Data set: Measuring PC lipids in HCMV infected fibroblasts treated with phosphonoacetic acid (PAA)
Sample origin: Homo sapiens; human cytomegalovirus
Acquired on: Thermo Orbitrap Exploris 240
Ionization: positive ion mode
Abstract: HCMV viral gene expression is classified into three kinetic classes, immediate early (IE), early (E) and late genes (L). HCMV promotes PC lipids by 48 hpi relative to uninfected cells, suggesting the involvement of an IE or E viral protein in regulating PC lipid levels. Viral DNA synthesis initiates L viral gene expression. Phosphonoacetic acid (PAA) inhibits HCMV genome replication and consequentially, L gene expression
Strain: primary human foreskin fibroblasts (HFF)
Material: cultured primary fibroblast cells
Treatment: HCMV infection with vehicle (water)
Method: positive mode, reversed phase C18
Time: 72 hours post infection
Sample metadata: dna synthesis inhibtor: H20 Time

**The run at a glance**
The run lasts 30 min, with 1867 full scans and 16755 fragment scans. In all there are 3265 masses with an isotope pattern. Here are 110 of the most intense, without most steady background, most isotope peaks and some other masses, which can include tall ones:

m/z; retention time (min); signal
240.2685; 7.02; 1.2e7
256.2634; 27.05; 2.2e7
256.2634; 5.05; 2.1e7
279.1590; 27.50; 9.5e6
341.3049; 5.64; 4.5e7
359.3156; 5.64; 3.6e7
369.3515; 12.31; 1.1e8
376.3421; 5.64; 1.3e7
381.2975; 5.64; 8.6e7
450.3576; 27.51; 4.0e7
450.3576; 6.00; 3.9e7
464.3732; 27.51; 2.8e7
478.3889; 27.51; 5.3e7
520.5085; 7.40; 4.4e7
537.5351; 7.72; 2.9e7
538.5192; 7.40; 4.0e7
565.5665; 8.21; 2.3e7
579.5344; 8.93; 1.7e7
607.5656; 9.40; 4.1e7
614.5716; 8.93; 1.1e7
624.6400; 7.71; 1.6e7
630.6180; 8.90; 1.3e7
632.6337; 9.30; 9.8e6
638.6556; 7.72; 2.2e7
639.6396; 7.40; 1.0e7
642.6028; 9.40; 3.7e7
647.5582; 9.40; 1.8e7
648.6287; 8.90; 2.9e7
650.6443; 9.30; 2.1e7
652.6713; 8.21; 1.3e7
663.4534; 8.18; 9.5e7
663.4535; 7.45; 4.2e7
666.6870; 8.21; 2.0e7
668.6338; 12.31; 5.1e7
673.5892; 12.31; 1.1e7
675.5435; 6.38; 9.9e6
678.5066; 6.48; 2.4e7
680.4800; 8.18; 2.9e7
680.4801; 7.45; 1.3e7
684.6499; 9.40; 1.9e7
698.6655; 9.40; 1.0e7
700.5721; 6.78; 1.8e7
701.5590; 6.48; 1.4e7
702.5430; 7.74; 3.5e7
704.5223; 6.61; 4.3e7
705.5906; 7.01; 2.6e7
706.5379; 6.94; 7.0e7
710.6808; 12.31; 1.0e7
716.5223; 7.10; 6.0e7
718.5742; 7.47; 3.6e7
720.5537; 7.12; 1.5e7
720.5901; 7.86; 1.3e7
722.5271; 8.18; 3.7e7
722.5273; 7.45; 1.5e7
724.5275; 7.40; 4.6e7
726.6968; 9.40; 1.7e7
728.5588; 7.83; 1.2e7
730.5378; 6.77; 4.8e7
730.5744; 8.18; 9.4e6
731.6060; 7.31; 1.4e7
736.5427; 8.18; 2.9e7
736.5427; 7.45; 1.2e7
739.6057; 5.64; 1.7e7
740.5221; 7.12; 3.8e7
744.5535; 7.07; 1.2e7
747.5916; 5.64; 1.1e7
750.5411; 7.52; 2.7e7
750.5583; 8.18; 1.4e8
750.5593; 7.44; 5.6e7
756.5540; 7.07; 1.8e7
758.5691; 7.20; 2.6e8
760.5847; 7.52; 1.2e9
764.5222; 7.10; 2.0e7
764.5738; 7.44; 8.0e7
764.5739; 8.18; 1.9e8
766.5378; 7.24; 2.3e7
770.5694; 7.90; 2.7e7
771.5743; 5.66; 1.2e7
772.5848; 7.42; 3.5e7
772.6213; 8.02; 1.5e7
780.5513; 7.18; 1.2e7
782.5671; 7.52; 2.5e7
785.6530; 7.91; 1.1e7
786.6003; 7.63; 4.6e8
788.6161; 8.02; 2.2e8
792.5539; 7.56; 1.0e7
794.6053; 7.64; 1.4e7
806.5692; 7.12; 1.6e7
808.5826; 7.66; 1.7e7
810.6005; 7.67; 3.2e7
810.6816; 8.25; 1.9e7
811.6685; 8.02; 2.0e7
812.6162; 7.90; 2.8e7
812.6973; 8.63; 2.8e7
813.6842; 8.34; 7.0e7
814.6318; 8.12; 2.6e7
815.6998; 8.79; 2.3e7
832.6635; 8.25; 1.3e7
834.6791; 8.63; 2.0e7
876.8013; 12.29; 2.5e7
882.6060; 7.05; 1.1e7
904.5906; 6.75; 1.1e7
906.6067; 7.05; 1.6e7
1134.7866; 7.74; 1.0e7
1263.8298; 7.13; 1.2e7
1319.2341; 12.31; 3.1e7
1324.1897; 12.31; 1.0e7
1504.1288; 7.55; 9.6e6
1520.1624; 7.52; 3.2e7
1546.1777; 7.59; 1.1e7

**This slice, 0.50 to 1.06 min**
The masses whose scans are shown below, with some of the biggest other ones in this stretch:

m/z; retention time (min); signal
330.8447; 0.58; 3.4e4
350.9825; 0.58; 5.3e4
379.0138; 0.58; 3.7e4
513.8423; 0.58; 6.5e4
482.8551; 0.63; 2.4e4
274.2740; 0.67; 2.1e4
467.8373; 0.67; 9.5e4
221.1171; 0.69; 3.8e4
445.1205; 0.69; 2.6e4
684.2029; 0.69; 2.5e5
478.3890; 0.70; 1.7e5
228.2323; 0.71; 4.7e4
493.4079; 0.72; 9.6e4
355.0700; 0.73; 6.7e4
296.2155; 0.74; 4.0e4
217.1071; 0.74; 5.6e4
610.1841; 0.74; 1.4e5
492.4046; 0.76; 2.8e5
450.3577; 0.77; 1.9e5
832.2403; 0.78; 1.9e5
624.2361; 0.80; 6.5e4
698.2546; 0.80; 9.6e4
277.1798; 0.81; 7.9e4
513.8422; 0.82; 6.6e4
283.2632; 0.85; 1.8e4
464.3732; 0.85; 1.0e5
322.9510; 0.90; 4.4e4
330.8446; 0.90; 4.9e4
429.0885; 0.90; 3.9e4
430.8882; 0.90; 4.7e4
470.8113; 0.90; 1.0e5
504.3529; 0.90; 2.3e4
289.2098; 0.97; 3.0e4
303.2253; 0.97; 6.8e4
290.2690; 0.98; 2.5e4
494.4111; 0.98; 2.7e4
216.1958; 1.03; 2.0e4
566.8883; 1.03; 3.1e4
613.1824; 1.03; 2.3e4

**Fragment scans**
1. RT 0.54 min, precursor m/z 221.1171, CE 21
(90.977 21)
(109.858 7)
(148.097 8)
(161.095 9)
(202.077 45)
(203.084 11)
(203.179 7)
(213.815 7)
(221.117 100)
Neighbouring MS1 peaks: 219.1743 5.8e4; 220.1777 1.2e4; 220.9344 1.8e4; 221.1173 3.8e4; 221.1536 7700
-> Best ion formula, uncertain: C13H17O3+. May be an in-source fragment.

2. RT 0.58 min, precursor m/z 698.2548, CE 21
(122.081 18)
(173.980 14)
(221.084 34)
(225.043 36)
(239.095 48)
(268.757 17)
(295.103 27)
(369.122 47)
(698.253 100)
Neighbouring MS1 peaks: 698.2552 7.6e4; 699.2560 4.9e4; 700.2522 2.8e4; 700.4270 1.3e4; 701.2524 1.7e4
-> Likely siloxane background ion. A better scan would help confirm this.

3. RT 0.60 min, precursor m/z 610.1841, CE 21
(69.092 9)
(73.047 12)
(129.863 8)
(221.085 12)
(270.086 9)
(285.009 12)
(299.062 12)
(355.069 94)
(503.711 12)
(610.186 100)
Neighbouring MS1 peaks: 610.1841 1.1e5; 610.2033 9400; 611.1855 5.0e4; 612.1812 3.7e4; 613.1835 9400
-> Likely siloxane background ion. A better scan would help confirm this.

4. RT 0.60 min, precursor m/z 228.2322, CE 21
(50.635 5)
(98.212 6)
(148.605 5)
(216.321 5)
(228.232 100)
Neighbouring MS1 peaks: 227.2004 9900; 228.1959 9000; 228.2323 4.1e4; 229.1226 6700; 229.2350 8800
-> Best ion formula, uncertain: C14H30NO+. A better scan would help confirm this.

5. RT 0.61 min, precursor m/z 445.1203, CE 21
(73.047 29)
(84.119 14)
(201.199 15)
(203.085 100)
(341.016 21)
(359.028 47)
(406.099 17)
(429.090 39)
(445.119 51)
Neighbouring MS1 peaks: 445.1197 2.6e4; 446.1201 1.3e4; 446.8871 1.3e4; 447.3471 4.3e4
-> Likely siloxane background ion.

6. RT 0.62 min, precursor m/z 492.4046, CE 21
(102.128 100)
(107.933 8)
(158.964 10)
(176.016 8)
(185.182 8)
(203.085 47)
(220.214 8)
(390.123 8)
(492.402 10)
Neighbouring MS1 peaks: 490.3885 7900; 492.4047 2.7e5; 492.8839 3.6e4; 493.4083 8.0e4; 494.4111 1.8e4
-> [M+H]+ of C30H53NO4; a weak lead is CCCCCCNC(=O)CCC(C)C1CCC2C3C(O)CC4CC(O)CCC4(C)C3CC(O)C12C or something close to it. A better scan would help confirm this.
Candidates for C30H53NO4 [M+H]+, with the chance of each: CCCCCCNC(=O)CCC(C)C1CCC2C3C(O)CC4CC(O)CCC4(C)C3CC(O)C12C 0.30; CCCCCCNC(=O)CCC(C)C1CCC2C3C(O)C(O)C4CC(O)CCC4(C)C3CCC12C (in silico) 0.03; something else 0.67
Fragment ions: 492.402 C30H54NO4+ precursor; 102.128 C6H16N+

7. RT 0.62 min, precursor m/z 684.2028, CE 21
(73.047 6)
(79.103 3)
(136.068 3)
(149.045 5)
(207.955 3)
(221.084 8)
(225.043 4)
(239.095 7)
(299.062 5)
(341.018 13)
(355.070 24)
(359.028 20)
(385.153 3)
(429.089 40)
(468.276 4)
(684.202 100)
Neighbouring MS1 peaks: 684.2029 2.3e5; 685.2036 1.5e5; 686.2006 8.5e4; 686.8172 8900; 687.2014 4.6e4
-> Likely siloxane background ion.

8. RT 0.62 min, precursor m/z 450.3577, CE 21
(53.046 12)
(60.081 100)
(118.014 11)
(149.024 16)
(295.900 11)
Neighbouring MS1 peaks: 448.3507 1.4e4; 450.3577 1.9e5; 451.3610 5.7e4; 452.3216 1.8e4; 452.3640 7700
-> Best ion formula, uncertain: C27H48NO4+.
Fragment ions: 149.024 C8H5O3+; 118.014 C3H4NO4+; 60.081 C3H10N+

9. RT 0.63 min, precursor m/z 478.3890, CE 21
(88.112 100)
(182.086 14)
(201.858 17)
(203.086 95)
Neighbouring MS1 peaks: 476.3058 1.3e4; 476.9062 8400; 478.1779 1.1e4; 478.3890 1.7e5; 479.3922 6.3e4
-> Best ion formula, uncertain: C29H52NO4+.

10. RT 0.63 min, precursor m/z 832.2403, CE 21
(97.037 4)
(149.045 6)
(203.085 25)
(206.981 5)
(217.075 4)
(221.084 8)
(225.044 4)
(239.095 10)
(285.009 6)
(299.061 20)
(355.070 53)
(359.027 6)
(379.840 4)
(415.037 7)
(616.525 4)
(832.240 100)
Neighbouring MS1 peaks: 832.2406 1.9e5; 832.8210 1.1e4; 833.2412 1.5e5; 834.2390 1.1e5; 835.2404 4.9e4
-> Likely siloxane background ion.

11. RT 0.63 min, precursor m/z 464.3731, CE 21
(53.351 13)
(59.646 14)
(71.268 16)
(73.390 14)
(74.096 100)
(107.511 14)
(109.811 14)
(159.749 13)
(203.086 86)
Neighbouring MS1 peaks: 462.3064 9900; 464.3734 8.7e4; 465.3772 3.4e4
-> Best ion formula, uncertain: C28H50NO4+.

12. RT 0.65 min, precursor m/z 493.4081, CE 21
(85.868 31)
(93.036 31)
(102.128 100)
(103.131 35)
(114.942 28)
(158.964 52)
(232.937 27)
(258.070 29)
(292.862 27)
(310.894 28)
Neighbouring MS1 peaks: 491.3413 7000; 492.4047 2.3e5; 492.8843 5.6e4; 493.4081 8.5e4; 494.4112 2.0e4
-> Best ion formula, uncertain: C30H54NO4+. The selected precursor is its M+1 isotope peak.

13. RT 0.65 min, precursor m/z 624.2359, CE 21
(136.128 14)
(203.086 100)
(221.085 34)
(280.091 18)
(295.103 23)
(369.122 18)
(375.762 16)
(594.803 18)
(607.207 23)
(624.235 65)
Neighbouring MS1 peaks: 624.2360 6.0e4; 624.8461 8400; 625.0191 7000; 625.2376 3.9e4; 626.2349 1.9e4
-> No annotation.

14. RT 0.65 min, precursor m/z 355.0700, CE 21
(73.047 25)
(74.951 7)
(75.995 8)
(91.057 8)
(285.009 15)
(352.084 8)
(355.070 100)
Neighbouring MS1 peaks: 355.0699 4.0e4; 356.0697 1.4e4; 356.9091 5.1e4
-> Likely siloxane background ion.

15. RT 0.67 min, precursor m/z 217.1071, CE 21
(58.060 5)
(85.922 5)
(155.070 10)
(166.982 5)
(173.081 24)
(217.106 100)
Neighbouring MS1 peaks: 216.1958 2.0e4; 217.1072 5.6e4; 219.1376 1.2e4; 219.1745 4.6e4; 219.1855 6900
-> Ranked ion formulas (unconfirmed): C10H17O5+, score 0.29.

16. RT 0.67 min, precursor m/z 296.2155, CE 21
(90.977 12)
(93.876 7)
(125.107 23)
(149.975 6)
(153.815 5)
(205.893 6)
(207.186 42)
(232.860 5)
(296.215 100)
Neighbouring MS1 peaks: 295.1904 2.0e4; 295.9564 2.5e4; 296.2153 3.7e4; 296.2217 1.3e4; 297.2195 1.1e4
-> Ranked ion formulas (unconfirmed): C16H30N3S+, score 0.38. The spectrum may be mixed.

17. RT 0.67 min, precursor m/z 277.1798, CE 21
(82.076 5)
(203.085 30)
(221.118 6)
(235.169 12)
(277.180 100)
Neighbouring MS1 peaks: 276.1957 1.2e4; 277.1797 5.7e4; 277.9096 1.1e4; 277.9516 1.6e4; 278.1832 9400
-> Best ion formula, uncertain: C17H25O3+.

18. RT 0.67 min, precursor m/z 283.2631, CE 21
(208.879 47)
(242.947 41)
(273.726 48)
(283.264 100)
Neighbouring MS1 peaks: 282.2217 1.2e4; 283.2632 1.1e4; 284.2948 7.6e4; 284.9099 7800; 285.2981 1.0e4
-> Best ion formula, uncertain: C18H35O2+.

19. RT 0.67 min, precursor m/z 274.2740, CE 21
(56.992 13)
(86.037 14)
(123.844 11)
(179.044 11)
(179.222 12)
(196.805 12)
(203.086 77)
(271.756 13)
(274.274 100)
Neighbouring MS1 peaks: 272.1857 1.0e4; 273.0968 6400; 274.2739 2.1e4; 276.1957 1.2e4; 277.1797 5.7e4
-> Best ion formula, uncertain: C16H36NO2+. Some main peaks are unassigned, so the spectrum may be mixed.

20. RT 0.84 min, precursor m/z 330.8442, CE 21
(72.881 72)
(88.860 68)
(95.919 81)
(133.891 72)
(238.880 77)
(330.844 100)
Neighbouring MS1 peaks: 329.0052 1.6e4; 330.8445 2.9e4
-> Likely inorganic or metal-containing ion.

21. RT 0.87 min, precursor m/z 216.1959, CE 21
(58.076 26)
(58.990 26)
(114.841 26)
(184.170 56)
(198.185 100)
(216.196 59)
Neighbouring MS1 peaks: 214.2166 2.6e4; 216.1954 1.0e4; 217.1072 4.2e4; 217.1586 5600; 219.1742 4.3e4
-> Composition C12H26NO2+; not identified further.
Fragment ions: 216.196 C12H26NO2+ precursor; 198.185 C12H24NO+ (H2O lost); 184.170 C11H22NO+ (CH4O lost)

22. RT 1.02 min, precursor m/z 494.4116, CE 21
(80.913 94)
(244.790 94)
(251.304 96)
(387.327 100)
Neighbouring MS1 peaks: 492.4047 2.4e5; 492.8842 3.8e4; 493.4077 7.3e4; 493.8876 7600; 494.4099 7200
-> Best ion formula, uncertain: C30H54NO4+. The selected precursor is its M+2 isotope peak. The spectrum may be mixed.

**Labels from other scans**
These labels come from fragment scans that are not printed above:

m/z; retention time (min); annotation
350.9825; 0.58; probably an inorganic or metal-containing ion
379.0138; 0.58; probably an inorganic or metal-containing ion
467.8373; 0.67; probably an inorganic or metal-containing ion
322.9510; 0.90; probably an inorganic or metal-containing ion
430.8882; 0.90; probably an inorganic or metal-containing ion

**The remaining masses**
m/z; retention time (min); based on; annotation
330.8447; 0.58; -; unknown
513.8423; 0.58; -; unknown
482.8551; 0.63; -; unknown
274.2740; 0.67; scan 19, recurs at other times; tentatively C16H36NO2+ (the spectrum may be mixed) (perhaps background, or a peak's tail)
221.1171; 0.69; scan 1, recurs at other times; tentatively C13H17O3+ (perhaps background, or a peak's tail)
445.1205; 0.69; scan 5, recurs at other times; probably a siloxane background ion (perhaps background, or a peak's tail)
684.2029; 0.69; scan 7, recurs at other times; probably a siloxane background ion (perhaps background, or a peak's tail)
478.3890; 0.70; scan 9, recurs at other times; tentatively C29H52NO4+ (perhaps background, or a peak's tail)
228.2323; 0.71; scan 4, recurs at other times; tentatively C14H30NO+ (perhaps background, or a peak's tail)
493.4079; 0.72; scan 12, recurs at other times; perhaps an isotope peak of C30H54NO4+ (perhaps background, or a peak's tail)
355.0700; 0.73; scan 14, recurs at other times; probably a siloxane background ion (perhaps background, or a peak's tail)
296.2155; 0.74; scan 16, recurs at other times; unknown (perhaps background, or a peak's tail)
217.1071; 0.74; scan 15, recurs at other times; unknown (perhaps background, or a peak's tail)
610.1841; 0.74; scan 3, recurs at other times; probably a siloxane background ion (perhaps background, or a peak's tail)
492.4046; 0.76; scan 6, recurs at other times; tentatively CCCCCCNC(=O)CCC(C)C1CCC2C3C(O)CC4CC(O)CCC4(C)C3CC(O)C12C or an isomer, C30H53NO4 [M+H]+ (perhaps background, or a peak's tail)
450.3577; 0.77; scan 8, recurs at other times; tentatively C27H48NO4+ (perhaps background, or a peak's tail)
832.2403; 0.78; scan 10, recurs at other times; probably a siloxane background ion (perhaps background, or a peak's tail)
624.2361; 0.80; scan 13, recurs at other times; unknown (perhaps background, or a peak's tail)
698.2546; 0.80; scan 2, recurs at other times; probably a siloxane background ion (perhaps background, or a peak's tail)
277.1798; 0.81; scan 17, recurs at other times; tentatively C17H25O3+ (perhaps background, or a peak's tail)
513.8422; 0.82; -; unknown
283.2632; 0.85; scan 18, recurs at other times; tentatively C18H35O2+ (perhaps background, or a peak's tail)
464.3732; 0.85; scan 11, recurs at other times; tentatively C28H50NO4+ (perhaps background, or a peak's tail)
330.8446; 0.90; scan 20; probably an inorganic or metal-containing ion
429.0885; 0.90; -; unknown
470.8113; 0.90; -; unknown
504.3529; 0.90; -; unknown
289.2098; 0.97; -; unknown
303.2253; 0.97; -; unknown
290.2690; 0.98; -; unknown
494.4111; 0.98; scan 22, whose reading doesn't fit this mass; unknown
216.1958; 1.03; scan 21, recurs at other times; C12H26NO2+ (perhaps background, or a peak's tail)
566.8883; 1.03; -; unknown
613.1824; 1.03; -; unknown